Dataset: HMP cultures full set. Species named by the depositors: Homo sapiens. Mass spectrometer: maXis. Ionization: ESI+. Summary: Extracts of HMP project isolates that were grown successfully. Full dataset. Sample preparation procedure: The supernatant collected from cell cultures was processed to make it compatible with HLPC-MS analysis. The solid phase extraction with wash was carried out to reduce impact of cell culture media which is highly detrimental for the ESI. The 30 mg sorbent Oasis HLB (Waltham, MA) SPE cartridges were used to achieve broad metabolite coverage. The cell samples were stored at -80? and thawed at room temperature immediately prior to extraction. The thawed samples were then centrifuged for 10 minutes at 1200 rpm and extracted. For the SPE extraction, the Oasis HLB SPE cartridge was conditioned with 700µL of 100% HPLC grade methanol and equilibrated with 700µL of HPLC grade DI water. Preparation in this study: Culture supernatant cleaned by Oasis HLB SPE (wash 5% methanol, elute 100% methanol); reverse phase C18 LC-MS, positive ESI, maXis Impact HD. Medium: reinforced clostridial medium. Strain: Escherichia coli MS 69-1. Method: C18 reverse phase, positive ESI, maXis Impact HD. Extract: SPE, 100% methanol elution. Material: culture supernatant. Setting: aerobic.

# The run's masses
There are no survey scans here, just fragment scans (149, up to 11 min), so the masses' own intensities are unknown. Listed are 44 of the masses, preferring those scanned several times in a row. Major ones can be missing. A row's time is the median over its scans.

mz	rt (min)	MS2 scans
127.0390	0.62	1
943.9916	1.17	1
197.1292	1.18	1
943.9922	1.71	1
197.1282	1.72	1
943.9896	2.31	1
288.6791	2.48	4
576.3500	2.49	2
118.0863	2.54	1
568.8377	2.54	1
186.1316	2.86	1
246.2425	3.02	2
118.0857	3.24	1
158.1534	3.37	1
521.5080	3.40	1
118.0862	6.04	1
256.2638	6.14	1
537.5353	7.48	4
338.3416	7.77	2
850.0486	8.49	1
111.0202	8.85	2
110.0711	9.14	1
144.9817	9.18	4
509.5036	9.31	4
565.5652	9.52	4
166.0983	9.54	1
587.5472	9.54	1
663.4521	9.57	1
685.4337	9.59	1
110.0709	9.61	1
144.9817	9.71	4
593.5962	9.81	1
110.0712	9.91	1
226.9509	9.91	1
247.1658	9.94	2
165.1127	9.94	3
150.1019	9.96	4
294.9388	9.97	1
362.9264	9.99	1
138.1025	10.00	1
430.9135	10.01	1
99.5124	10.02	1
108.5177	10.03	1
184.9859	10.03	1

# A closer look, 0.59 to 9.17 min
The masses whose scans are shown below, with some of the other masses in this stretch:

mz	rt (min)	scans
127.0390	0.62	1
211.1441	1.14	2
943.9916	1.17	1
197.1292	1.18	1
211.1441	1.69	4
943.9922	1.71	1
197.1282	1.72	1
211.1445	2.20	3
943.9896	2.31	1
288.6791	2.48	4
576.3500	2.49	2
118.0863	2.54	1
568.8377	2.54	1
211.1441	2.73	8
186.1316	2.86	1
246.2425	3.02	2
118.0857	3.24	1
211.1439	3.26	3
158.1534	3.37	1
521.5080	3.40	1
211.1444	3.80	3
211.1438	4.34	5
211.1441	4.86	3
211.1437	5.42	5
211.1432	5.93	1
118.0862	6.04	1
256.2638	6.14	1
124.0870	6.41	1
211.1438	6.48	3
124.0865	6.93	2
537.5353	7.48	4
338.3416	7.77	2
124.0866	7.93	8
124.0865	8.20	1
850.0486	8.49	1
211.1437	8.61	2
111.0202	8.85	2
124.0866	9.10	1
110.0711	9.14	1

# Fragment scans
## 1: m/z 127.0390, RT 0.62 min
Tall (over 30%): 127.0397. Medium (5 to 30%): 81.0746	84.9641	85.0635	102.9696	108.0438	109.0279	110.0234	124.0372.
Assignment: Best ion formula, uncertain: C6H7O3+.

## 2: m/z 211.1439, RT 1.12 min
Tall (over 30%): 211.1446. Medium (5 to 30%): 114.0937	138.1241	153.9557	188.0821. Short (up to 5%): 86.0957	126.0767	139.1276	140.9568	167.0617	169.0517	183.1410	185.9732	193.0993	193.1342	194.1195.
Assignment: Ion C11H19N2O2+, likely [M+H]+ of C11H18N2O2; structure open.

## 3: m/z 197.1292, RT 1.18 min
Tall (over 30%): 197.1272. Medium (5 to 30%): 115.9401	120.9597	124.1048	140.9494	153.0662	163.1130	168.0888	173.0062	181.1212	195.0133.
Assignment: Best ion formula, uncertain: C10H17N2O2+. This scan alone may not settle the call.

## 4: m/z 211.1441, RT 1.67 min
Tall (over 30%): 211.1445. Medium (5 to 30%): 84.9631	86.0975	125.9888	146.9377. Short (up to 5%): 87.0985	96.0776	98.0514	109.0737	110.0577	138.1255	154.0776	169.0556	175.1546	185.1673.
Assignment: Best ion formula, uncertain: C11H19N2O2+. This scan alone may not settle the call.

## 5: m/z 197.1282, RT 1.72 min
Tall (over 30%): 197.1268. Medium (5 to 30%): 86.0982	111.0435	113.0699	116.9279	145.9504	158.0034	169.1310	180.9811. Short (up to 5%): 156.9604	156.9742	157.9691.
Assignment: Best ion formula, uncertain: C10H17N2O2+.

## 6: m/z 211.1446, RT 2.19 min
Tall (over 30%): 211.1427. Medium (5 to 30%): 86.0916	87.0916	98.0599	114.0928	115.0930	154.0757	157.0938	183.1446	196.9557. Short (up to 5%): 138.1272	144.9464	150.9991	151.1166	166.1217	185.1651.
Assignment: Ion formula C11H19N2O2+; adduct and structure open.

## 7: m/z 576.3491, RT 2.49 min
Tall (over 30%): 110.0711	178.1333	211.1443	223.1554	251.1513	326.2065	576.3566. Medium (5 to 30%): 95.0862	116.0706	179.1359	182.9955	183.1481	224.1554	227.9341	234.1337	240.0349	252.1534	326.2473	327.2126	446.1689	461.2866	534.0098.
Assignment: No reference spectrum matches. No confident formula. Fragments with one fitting formula: 116.0706 C5H10NO2+, 95.0862 C7H11+.

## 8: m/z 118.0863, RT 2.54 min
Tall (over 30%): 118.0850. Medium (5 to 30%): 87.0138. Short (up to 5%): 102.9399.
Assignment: Best ion formula, uncertain: C5H12NO2+. This scan alone may not settle the call.

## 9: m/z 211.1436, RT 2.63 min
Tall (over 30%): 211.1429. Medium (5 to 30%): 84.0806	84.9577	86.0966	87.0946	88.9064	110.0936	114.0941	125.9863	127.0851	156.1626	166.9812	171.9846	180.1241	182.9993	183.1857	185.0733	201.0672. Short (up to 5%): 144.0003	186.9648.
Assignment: Ion C11H19N2O2+, likely [M+H]+ of C11H18N2O2; structure open.

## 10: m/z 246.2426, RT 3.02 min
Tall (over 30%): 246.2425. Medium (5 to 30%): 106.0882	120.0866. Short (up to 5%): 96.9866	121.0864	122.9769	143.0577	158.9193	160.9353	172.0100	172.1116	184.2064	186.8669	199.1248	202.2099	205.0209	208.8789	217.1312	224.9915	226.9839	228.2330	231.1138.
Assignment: Best ion formula, uncertain: C14H32NO2+.

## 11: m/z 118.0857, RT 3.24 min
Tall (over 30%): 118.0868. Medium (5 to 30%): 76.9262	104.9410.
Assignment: Best ion formula, uncertain: C5H12NO2+. This scan alone may not settle the call.

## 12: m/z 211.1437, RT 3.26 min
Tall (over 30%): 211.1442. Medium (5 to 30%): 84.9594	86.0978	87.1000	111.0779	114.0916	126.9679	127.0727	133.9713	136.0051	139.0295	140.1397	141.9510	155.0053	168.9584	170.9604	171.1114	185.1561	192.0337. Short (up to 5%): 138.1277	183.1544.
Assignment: Ion C11H19N2O2+, likely [M+H]+ of C11H18N2O2; structure open.

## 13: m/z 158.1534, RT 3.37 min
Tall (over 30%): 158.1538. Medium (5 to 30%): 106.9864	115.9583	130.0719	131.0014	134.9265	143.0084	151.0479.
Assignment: Best ion formula, uncertain: C9H20NO+. This scan alone may not settle the call.

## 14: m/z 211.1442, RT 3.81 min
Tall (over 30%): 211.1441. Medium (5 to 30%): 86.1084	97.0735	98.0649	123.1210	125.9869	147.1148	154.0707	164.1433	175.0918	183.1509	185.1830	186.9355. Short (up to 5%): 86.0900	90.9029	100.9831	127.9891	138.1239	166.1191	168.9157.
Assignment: Best ion formula, uncertain: C11H19N2O2+.

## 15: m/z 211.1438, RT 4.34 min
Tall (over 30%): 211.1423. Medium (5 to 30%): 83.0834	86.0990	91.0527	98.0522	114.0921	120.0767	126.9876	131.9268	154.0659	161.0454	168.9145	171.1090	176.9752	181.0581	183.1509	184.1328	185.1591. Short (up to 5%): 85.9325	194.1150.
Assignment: Ion C11H19N2O2+, likely [M+H]+ of C11H18N2O2; structure open.

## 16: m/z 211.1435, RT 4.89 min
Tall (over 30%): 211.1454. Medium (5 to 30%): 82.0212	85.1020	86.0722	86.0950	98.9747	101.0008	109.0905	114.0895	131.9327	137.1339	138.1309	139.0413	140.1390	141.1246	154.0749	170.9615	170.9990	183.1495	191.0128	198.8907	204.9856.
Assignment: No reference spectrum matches. No confident formula. Fragments with one fitting formula: 86.0950 C5H12N+, 85.1020 C6H13+. Commonly read as 86.0950 (leucine or isoleucine immonium), though other structures fit.

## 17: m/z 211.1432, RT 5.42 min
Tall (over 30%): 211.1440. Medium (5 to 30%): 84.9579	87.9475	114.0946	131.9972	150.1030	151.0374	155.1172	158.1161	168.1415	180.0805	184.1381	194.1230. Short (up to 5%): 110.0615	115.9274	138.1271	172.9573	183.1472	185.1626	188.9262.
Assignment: Ion formula C11H19N2O2+; adduct and structure open. This scan alone may not settle the call.

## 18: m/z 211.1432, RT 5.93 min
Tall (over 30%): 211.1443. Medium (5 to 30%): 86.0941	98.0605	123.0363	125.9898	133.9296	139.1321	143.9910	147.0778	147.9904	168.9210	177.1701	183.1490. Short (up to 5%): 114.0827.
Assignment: Ion C11H19N2O2+, likely [M+H]+ of C11H18N2O2; structure open.

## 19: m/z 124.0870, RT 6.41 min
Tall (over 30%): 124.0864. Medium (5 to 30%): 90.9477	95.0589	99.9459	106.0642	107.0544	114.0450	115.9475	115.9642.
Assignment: Best ion formula, uncertain: C6H10N3+. This scan alone may not settle the call.

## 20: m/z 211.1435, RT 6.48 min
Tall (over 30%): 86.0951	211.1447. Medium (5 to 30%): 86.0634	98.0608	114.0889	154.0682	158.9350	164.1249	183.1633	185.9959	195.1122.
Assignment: Best ion formula, uncertain: C11H19N2O2+.

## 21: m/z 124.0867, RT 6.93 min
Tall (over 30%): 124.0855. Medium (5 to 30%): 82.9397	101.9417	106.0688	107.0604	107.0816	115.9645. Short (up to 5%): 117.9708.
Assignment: Best ion formula, uncertain: C6H10N3+. This scan alone may not settle the call.

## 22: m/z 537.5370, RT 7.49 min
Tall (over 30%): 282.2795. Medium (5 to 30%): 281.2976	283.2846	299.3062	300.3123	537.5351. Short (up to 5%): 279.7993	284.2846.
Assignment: Tentatively N-[2-(hexadecanoylamino)ethyl]hexadecanamide, CCCCCCCCCCCCCCCC(=O)NCCNC(=O)CCCCCCCCCCCCCCC or a related isomer (C34H68N2O2, [M+H]+).
Assigned peaks: 282.2795: C18H36NO+; 299.3062: C18H39N2O+; 537.5351: C34H69N2O2+ (precursor)

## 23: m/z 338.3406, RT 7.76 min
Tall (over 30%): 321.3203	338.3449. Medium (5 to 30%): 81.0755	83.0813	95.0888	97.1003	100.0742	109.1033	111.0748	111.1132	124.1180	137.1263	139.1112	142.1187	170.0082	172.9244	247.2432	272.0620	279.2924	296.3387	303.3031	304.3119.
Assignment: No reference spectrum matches. No confident formula. Neutral losses: H2O + NH3 to 303.3031. Fragments with one fitting formula: 97.1003 C7H13+.

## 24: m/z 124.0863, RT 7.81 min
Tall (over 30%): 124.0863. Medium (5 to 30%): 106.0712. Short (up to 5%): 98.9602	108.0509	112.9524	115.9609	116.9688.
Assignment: Best ion formula, uncertain: C6H10N3+.

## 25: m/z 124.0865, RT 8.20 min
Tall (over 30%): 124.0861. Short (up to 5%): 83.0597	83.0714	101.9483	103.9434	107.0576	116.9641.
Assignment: Best ion formula, uncertain: C6H10N3+.

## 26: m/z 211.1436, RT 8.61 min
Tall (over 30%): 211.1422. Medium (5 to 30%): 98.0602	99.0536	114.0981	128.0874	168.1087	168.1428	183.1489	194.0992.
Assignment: Ion C11H19N2O2+, likely [M+H]+ of C11H18N2O2; structure open.

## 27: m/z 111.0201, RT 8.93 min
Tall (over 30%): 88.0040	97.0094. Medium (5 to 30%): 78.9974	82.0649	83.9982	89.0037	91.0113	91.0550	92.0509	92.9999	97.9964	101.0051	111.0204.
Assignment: Best ion formula, uncertain: C2H8O3P+. This scan alone may not settle the call. Some main peaks are unassigned, so the spectrum may be mixed.

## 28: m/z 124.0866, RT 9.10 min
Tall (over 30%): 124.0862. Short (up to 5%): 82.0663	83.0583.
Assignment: Ion formula C6H10N3+; adduct and structure open. This scan alone may not settle the call.

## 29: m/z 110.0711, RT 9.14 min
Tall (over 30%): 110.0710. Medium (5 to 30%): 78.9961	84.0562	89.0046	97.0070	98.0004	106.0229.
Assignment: Ion formula C5H8N3+; adduct and structure open. This scan alone may not settle the call.

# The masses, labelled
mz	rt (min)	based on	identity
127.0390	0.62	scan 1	tentatively C6H7O3+
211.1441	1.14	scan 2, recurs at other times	probably C11H18N2O2 [M+H]+ (perhaps background, or a peak's tail)
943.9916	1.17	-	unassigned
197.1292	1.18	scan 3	tentatively C10H17N2O2+
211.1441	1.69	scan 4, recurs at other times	tentatively C11H19N2O2+ (perhaps background, or a peak's tail)
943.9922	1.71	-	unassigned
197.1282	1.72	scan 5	tentatively C10H17N2O2+
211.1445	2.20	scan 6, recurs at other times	probably C11H19N2O2+ (perhaps background, or a peak's tail)
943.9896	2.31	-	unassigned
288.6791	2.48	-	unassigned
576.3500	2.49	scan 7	unassigned
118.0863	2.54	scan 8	tentatively C5H12NO2+
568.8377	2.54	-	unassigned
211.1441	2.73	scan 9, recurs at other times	probably C11H18N2O2 [M+H]+ (perhaps background, or a peak's tail)
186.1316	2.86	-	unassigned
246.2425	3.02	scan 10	tentatively C14H32NO2+
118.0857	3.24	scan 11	tentatively C5H12NO2+
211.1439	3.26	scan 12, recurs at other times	probably C11H18N2O2 [M+H]+ (perhaps background, or a peak's tail)
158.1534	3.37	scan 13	tentatively C9H20NO+
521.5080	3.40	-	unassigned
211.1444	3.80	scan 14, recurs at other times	tentatively C11H19N2O2+ (perhaps background, or a peak's tail)
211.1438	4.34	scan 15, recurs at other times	probably C11H18N2O2 [M+H]+ (perhaps background, or a peak's tail)
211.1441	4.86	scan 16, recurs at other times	unassigned (perhaps background, or a peak's tail)
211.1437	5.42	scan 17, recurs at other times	probably C11H19N2O2+ (perhaps background, or a peak's tail)
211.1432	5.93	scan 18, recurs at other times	probably C11H18N2O2 [M+H]+ (perhaps background, or a peak's tail)
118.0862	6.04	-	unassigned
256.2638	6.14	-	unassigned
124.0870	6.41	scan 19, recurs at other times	tentatively C6H10N3+ (perhaps background, or a peak's tail)
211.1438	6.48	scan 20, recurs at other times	tentatively C11H19N2O2+ (perhaps background, or a peak's tail)
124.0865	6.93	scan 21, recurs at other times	tentatively C6H10N3+ (perhaps background, or a peak's tail)
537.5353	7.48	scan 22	tentatively N-[2-(hexadecanoylamino)ethyl]hexadecanamide or an isomer, C34H68N2O2 [M+H]+, usually a lab contaminant
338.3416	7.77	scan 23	unassigned
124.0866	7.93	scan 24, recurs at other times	tentatively C6H10N3+ (perhaps background, or a peak's tail)
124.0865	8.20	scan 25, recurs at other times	tentatively C6H10N3+ (perhaps background, or a peak's tail)
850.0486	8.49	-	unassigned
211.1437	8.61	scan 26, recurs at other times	probably C11H18N2O2 [M+H]+ (perhaps background, or a peak's tail)
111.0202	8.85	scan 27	tentatively C2H8O3P+ (the spectrum may be mixed)
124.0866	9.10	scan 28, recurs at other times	probably C6H10N3+ (perhaps background, or a peak's tail)
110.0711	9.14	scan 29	probably C5H8N3+